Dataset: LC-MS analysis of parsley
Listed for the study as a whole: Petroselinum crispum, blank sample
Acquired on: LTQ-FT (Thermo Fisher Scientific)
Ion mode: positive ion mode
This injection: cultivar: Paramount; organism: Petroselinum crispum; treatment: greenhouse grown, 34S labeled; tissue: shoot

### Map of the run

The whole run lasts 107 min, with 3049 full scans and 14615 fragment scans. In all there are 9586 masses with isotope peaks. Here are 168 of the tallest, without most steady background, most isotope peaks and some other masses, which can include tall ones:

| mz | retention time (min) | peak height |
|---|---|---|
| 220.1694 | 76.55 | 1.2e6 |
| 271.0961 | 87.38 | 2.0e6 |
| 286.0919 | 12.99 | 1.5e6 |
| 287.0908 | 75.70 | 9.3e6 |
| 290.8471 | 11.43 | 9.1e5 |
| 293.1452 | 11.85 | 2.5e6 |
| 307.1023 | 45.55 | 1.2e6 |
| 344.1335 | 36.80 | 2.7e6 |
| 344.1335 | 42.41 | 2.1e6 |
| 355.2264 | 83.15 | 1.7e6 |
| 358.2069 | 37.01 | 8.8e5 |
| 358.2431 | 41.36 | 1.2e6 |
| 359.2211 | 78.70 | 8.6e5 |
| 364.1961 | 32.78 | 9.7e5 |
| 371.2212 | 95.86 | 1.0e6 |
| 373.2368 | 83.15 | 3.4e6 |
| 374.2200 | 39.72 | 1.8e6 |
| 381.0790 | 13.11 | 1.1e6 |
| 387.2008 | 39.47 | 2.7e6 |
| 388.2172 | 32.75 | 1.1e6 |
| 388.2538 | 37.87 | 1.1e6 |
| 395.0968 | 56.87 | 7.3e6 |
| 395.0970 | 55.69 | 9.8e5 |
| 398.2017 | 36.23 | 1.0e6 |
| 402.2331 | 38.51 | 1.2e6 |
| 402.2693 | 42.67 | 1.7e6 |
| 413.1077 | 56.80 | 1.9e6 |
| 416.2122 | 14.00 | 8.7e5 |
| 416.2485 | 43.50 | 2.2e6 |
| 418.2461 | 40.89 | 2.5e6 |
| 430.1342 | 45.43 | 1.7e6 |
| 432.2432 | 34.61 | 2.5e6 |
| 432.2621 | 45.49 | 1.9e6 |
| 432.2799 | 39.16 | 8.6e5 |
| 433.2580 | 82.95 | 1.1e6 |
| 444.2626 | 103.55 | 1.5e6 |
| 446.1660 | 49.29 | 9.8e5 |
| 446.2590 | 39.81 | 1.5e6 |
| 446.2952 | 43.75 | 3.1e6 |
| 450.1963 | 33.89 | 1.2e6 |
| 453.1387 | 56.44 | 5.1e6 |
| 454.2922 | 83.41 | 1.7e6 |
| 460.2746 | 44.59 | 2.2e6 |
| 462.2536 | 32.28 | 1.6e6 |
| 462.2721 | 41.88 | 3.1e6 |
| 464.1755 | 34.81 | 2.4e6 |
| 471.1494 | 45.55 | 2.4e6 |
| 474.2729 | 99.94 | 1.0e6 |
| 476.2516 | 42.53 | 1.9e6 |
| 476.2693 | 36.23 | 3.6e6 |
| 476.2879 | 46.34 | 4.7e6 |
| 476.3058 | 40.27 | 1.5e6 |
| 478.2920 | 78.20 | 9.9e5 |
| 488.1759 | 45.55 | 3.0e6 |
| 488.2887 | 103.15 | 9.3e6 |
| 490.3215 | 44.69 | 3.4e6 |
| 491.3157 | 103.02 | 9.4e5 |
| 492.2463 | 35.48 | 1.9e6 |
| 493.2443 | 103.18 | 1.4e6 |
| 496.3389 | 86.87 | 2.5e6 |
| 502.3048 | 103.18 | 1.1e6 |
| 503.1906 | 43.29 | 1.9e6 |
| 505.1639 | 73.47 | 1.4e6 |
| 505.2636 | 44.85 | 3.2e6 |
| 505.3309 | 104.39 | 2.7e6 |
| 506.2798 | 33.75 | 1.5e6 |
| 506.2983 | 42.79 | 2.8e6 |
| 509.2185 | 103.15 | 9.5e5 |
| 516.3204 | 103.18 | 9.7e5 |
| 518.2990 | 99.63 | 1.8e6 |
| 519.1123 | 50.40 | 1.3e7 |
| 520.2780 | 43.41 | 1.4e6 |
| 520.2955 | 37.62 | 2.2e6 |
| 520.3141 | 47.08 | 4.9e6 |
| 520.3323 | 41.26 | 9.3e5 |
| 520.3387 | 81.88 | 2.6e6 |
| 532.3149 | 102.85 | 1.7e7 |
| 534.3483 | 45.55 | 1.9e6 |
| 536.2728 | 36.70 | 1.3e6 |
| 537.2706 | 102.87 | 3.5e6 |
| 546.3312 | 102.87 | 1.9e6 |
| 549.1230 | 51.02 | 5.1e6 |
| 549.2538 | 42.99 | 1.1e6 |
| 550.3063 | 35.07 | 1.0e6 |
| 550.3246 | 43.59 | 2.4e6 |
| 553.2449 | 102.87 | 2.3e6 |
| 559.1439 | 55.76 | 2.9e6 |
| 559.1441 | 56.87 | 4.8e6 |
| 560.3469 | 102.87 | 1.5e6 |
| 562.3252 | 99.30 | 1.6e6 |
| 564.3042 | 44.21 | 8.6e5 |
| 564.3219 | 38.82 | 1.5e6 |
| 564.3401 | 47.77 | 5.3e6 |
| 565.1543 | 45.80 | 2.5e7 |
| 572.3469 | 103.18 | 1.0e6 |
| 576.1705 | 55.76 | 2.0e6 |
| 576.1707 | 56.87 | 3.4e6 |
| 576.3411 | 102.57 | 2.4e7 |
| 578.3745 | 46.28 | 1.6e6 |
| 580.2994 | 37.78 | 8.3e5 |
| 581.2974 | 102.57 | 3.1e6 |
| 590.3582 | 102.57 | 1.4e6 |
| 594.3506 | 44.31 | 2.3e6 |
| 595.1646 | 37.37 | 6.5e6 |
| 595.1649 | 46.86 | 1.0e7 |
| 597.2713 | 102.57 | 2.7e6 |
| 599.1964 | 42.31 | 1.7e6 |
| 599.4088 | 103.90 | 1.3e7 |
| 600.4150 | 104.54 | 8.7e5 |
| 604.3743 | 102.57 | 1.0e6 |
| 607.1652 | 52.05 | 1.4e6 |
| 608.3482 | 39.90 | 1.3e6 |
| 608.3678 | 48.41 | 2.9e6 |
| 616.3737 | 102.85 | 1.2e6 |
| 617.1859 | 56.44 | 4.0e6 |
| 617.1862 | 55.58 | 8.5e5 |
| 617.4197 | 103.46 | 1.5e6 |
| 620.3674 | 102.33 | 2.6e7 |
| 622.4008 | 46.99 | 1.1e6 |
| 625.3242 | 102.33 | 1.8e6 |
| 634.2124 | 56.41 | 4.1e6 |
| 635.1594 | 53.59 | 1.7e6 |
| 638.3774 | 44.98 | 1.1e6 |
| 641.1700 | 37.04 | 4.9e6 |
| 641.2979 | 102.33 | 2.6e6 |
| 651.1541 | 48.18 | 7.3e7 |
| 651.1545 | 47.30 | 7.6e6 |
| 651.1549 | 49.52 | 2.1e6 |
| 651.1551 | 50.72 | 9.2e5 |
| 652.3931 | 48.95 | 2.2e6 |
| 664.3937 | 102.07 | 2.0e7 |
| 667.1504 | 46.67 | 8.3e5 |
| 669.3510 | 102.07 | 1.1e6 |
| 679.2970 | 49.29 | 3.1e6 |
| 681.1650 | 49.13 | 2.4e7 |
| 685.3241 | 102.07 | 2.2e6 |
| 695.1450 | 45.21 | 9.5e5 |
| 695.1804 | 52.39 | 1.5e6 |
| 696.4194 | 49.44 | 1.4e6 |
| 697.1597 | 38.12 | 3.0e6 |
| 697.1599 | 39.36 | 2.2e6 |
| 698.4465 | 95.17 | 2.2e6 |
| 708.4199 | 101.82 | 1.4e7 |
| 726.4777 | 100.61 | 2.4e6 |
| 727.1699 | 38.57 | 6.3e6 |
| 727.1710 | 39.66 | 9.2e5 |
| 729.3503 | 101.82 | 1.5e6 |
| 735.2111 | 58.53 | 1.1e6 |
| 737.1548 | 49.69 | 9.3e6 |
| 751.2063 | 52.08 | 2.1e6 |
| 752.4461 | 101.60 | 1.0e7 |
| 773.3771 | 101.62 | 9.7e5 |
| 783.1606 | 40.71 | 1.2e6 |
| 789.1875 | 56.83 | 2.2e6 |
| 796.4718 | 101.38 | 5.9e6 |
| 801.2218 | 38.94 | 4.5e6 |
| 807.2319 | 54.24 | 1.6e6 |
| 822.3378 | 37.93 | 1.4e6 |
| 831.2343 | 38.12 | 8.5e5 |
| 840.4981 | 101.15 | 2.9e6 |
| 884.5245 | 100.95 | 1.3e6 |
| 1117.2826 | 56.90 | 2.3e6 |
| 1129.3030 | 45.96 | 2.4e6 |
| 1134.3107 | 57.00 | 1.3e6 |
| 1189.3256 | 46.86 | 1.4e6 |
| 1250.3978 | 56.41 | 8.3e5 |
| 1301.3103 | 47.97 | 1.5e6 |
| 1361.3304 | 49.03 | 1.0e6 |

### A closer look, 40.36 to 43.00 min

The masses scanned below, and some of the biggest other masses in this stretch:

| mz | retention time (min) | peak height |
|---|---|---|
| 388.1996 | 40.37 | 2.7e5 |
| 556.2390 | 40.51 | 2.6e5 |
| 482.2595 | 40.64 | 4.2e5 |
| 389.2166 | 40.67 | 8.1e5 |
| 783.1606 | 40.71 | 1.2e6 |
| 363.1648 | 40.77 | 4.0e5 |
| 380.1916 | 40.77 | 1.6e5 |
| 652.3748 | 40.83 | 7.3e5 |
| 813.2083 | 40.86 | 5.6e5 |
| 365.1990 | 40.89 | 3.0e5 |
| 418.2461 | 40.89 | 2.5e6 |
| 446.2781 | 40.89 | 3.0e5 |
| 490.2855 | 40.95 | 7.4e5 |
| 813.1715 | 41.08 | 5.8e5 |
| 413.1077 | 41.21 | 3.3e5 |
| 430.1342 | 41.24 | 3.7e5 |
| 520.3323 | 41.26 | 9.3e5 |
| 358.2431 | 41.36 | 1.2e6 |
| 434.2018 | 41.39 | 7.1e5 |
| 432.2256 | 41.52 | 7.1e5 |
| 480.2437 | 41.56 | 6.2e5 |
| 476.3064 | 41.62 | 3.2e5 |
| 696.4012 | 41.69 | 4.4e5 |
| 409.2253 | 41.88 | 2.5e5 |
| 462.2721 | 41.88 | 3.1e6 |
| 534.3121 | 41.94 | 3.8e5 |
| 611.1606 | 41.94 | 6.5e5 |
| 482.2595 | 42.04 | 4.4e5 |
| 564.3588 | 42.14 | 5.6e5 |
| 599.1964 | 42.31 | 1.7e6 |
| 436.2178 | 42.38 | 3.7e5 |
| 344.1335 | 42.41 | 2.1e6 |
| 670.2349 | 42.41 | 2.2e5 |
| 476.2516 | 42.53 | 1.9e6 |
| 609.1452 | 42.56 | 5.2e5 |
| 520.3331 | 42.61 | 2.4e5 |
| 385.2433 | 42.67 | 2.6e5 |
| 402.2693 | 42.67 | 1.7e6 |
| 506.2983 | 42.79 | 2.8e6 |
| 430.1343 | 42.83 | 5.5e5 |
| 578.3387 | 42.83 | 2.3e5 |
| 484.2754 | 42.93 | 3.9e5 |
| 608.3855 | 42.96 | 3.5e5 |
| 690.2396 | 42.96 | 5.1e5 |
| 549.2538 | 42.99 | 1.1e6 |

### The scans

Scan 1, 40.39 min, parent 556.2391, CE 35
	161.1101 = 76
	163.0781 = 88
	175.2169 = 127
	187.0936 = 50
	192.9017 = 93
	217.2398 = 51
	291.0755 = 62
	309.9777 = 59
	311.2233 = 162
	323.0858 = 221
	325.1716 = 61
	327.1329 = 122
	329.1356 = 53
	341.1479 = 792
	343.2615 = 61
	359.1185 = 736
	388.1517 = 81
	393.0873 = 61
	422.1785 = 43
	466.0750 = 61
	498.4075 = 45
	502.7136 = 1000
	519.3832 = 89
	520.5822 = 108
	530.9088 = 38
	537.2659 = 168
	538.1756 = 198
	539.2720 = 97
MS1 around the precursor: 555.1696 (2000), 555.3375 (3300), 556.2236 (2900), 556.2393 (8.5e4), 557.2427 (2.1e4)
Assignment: Ion formula probably C26H38NO12+. A better scan would help confirm this. (p = 0.76).
Assigned peaks:
311.2233 = C21H29NO+•
323.0858 = C11H17NO10+•
341.1479 = C16H23NO7+•
359.1185 = C12H23O12+ (loss of C14H15N)

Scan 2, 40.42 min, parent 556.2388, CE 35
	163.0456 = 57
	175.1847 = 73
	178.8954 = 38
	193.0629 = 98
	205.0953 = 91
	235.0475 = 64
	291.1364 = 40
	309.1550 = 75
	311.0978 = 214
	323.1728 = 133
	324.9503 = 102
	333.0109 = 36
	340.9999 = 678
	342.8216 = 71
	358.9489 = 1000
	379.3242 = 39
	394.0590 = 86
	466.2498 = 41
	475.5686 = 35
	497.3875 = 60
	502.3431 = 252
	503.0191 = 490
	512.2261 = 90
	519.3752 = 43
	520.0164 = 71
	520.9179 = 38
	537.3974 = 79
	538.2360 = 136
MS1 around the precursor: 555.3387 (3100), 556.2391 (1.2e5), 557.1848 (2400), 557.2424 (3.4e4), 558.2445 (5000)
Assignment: Ion formula probably C26H38NO12+. A better scan would help confirm this. Some main peaks are unassigned, so the spectrum may be mixed.

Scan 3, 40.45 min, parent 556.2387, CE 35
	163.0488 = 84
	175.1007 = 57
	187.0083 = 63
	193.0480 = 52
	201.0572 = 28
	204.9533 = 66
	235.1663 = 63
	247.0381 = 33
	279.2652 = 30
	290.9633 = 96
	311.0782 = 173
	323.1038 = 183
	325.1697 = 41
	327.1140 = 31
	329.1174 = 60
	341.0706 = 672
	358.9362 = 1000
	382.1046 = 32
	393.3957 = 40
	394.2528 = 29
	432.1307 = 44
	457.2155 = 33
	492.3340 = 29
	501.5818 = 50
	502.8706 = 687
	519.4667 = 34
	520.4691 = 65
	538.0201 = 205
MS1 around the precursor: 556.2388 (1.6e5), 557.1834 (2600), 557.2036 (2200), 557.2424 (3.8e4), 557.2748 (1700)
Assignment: Ion formula probably C26H38NO12+. A better scan would help confirm this. Some main peaks are unassigned, so the spectrum may be mixed.

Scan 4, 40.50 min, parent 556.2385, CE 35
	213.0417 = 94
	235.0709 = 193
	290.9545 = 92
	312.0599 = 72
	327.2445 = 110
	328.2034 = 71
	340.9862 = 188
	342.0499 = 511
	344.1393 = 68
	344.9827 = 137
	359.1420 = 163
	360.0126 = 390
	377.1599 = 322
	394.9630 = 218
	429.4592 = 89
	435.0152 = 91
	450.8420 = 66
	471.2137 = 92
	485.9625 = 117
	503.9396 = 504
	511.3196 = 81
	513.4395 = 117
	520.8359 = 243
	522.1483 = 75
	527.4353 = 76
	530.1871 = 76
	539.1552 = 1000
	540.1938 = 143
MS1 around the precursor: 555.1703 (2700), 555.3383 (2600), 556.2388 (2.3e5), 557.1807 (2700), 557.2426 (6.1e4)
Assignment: Ion formula probably C26H38NO12+. A better scan would help confirm this. Some main peaks are unassigned, so the spectrum may be mixed.

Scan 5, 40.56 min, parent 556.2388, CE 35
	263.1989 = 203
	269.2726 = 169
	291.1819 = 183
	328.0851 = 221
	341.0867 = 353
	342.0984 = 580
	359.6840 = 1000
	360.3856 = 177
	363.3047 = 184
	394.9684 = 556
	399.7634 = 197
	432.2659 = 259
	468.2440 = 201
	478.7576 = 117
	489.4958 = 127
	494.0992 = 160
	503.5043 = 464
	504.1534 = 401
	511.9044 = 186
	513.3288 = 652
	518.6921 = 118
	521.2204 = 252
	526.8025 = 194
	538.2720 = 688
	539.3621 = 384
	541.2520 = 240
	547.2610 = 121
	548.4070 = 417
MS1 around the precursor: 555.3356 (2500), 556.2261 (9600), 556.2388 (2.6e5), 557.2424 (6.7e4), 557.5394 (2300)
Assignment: Ion formula probably C26H38NO12+. A better scan would help confirm this. Some main peaks are unassigned, so the spectrum may be mixed.

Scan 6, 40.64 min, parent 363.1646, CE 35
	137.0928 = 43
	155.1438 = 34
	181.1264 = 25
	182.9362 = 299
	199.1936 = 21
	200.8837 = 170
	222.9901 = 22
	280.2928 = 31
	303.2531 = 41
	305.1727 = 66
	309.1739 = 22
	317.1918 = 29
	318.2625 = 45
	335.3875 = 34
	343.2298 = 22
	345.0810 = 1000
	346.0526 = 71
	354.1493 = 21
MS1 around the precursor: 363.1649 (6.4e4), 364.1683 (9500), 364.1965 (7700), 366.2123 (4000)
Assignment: Ion formula probably C16H27O9+. A better scan would help confirm this. Some main peaks are unassigned, so the spectrum may be mixed.

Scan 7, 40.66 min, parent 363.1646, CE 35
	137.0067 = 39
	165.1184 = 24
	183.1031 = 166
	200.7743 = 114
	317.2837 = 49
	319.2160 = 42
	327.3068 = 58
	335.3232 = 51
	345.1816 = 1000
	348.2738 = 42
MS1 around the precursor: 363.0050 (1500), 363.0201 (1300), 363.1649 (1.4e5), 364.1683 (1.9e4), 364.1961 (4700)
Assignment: Ion formula probably C16H27O9+. A better scan would help confirm this. Some main peaks are unassigned, so the spectrum may be mixed.

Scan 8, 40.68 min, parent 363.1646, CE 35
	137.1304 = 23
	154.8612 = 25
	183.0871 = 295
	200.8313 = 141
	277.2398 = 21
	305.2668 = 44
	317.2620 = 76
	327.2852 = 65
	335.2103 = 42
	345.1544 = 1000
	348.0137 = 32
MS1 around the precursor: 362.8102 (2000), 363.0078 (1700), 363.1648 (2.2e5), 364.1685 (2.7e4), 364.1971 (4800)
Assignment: Ion formula probably C16H27O9+. A better scan would help confirm this. (p = 0.73).
Assigned peaks:
183.0871 = C6H15O6+ (loss of C10H12O3)
345.1544 = C16H25O8+ (loss of H2O)

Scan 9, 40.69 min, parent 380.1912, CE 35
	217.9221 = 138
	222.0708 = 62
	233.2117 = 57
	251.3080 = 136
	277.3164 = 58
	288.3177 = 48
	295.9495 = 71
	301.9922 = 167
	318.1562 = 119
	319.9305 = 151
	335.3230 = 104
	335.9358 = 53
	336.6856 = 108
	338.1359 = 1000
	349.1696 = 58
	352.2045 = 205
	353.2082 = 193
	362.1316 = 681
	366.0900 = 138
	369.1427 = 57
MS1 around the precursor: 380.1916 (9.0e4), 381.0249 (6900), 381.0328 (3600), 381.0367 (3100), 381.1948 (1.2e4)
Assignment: Ion formula probably C16H30NO9+. This ion alone may not settle the call. Some main peaks are unassigned, so the spectrum may be mixed.

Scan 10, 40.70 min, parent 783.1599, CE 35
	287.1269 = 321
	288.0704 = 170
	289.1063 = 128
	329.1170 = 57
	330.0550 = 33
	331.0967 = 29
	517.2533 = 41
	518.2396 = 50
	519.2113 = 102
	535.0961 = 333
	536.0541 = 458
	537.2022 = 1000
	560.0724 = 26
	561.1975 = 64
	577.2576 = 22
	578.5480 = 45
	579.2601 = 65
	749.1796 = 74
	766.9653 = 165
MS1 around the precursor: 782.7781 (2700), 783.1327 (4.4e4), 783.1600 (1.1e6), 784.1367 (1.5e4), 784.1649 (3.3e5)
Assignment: Ion formula probably C33H35O22+. A better scan would help confirm this.

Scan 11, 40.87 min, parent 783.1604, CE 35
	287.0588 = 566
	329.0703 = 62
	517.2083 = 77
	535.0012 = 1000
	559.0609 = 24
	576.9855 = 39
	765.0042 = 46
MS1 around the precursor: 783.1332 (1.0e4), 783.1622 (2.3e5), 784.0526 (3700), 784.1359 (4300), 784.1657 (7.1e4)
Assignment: C33H35O22+; most likely C33H34O22 as [M+H]+. No structure assigned. A better scan would help confirm this. (p = 0.71).
Assigned peaks:
329.0703 = C10H17O12+
535.0012 = C21H11O17+
Structure candidates, most likely first:
O=C(O)CC(=O)OCC1OC(Oc2cc(O)c3c(=O)cc(-c4ccc(O)c(OC5OC(COC(=O)CC(=O)O)C(O)C(O)C5O)c4)oc3c2)C(O)C(O)C1O as [M+H]+ (in silico): 0.06
O=C(O)CC(=O)OCC1OC(Oc2cc3c(OC4OC(COC(=O)CC(=O)O)C(O)C(O)C4O)cc(O)cc3[o+]c2-c2ccc(O)c(O)c2)C(O)C(O)C1O as [M]+: 0.05
other: 0.89

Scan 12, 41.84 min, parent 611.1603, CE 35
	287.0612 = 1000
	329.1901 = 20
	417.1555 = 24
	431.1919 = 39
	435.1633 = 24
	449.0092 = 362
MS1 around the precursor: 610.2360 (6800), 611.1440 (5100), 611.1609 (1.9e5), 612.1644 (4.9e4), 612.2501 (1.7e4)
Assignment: The ion is C27H31O16+. (p = 0.99).
Assigned peaks:
287.0612 = C8H15O11+

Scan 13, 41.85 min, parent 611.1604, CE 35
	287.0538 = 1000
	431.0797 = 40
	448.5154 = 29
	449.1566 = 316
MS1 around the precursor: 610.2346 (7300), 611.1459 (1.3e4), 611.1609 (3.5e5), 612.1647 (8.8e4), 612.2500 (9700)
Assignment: The ion is C27H31O16+. (p = 1.00).
Assigned peaks:
287.0538 = C15H11O6+
Structure candidates for C27H30O16 [M+H]+, most likely first:
Cyanidin-3,5-di-O-glucoside, [O-]c1cc(-c2[o+]c3cc(O)cc(OC4OC(CO)C(O)C(O)C4O)c3cc2OC2OC(CO)C(O)C(O)C2O)ccc1O: 0.26
Cyanidin-3-O-sophoroside, [O-]c1cc(-c2[o+]c3cc(O)cc(O)c3cc2OC2OC(CO)C(O)C(O)C2OC2OC(CO)C(O)C(O)C2O)ccc1O: 0.05
Luteolin-7,3'-di-O-glucoside, O=c1cc(-c2ccc(O)c(OC3OC(CO)C(O)C(O)C3O)c2)oc2cc(OC3OC(CO)C(O)C(O)C3O)cc(O)c12: 0.04
other: 0.65

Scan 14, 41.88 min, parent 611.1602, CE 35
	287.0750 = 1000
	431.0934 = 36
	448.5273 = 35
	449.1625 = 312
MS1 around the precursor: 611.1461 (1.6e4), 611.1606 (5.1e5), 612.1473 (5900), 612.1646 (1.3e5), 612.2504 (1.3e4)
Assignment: Ion formula probably C27H31O16+. A better scan would help confirm this. (p = 0.83).
Assigned peaks:
287.0750 = C12H15O8+

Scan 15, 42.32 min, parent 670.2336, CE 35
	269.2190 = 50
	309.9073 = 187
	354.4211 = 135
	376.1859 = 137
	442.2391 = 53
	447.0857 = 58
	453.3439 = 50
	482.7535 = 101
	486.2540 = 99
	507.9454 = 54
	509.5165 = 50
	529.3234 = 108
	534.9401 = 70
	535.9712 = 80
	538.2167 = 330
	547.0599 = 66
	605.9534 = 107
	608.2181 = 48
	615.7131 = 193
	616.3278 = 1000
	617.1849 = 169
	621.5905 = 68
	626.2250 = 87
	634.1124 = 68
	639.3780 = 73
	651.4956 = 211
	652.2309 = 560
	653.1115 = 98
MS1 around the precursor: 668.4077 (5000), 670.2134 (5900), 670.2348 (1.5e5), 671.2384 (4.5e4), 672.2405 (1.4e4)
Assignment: Ion formula probably C30H40NO16+. Some main peaks are unassigned, so the spectrum may be mixed.

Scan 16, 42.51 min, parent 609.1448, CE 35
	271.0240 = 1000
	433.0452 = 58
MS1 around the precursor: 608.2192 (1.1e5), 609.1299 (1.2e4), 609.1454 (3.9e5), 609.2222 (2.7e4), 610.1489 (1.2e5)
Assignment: Ion formula probably C27H29O16+. (p = 0.75)

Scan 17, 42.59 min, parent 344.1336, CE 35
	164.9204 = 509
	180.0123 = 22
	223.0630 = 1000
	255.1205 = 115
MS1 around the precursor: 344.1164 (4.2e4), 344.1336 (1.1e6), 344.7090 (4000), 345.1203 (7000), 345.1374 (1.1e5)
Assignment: The ion is C15H22NO8+. A better scan would help confirm this. (p = 0.97).
Assigned peaks:
223.0630 = C14H9NO2+•

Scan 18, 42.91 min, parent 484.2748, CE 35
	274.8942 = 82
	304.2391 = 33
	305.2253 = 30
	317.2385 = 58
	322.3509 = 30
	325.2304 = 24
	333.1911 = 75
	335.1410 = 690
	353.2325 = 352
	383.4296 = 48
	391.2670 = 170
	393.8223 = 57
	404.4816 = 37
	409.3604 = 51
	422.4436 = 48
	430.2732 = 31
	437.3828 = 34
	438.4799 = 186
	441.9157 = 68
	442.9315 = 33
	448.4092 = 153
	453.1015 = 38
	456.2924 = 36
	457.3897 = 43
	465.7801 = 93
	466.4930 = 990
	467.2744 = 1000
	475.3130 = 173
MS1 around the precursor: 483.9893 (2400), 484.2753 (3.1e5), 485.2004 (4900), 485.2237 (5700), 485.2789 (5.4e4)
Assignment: Ion formula probably C21H42NO11+.

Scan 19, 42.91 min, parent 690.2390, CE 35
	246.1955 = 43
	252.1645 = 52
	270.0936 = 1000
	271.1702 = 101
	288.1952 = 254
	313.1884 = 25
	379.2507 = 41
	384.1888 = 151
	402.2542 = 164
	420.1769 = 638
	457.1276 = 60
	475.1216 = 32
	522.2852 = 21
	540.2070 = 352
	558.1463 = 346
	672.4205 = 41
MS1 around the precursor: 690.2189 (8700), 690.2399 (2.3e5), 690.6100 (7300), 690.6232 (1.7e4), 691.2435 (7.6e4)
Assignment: C33H40NO15+; most likely C33H39NO15 as [M+H]+. No structure assigned. A better scan would help confirm this. (p = 0.90).
Assigned peaks:
271.1702 = C18H23O2+
288.1952 = C18H26NO2+
384.1888 = C30H24+•
402.2542 = C28H34O2+•
420.1769 = C22H28O8+•
540.2070 = C25H34NO12+ (loss of C8H6O3)
558.1463 = C23H28NO15+ (loss of C10H12)

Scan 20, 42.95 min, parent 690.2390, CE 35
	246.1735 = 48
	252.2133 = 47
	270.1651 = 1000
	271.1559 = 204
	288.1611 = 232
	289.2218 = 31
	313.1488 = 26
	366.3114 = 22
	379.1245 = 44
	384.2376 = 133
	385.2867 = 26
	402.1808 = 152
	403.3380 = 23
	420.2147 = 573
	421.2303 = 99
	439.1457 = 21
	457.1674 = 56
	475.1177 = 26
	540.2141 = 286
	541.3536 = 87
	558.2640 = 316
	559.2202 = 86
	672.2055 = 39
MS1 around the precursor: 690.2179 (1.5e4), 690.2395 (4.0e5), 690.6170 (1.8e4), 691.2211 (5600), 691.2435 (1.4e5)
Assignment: Formula candidates: C25H46N3O15P2+ 0.23.

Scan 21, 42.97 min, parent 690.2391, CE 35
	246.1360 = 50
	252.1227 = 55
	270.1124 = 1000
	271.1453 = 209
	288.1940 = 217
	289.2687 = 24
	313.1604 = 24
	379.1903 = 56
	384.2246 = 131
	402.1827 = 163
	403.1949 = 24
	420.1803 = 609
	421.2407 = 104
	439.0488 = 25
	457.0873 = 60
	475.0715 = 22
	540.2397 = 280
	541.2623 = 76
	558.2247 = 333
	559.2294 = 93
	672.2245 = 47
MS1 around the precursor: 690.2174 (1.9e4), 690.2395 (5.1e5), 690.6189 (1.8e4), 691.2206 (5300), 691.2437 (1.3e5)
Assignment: Ion C33H31F3N9O5+; neutral C33H30F3N9O5, RDBE 22; structure open.
Assigned peaks:
540.2397 = C31H31FN5O3+ (loss of C2F2N4O2)
541.2623 = C30H31F2N8+ (loss of C3FNO5)

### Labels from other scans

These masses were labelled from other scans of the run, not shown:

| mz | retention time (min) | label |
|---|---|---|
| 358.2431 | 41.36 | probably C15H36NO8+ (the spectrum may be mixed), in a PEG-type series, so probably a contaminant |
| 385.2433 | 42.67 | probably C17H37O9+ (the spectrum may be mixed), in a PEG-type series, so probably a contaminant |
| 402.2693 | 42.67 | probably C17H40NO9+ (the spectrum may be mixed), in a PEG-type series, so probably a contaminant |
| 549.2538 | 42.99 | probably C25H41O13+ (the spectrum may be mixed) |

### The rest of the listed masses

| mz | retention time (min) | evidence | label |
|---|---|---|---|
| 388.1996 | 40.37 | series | probably a PEG-type polymer or detergent, one of a series with steps of C2H4O |
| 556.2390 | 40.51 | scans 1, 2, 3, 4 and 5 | tentatively C26H38NO12+ |
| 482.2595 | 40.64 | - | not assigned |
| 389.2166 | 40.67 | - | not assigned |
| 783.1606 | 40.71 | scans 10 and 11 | probably C33H34O22 [M+H]+ |
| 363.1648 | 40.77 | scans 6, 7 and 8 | tentatively C16H27O9+ (the spectrum may be mixed) |
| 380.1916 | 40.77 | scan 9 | tentatively C16H30NO9+ (the spectrum may be mixed) |
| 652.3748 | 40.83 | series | probably a PEG-type polymer or detergent, one of a series with steps of C2H4O |
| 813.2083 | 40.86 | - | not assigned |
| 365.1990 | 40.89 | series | probably a PEG-type polymer or detergent, one of a series with steps of C2H4O |
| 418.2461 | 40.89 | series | probably a PEG-type polymer or detergent, one of a series with steps of C2H4O |
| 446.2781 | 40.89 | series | probably a PEG-type polymer or detergent, one of a series with steps of C2H4O |
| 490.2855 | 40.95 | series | probably a PEG-type polymer or detergent, one of a series with steps of C2H4O |
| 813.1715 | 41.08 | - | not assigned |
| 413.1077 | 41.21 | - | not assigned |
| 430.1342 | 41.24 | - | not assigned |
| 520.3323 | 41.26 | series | probably a PEG-type polymer or detergent, one of a series with steps of C2H4O |
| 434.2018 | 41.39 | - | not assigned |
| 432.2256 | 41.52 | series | probably a PEG-type polymer or detergent, one of a series with steps of C2H4O |
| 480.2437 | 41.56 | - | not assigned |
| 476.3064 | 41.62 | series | probably a PEG-type polymer or detergent, one of a series with steps of C2H4O |
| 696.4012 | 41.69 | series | probably a PEG-type polymer or detergent, one of a series with steps of C2H4O |
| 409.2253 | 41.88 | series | probably a PEG-type polymer or detergent, one of a series with steps of C2H4O |
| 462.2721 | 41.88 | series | probably a PEG-type polymer or detergent, one of a series with steps of C2H4O |
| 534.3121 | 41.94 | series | probably a PEG-type polymer or detergent, one of a series with steps of C2H4O |
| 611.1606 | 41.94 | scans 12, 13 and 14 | C27H31O16+ |
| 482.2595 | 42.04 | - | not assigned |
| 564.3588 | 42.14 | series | probably a PEG-type polymer or detergent, one of a series with steps of C2H4O |
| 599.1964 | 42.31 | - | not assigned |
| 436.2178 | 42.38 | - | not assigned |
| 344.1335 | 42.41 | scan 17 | probably C15H22NO8+ |
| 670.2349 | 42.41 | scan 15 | tentatively C30H40NO16+ (the spectrum may be mixed) |
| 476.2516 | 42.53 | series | probably a PEG-type polymer or detergent, one of a series with steps of C2H4O |
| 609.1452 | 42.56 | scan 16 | tentatively C27H29O16+ |
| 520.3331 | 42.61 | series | probably a PEG-type polymer or detergent, one of a series with steps of C2H4O |
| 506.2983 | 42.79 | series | probably a PEG-type polymer or detergent, one of a series with steps of C2H4O |
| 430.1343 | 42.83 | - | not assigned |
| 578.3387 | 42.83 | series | probably a PEG-type polymer or detergent, one of a series with steps of C2H4O |
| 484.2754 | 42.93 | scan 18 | tentatively C21H42NO11+ |
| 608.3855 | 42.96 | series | probably a PEG-type polymer or detergent, one of a series with steps of C2H4O |
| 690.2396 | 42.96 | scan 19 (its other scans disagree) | probably C33H39NO15 [M+H]+ |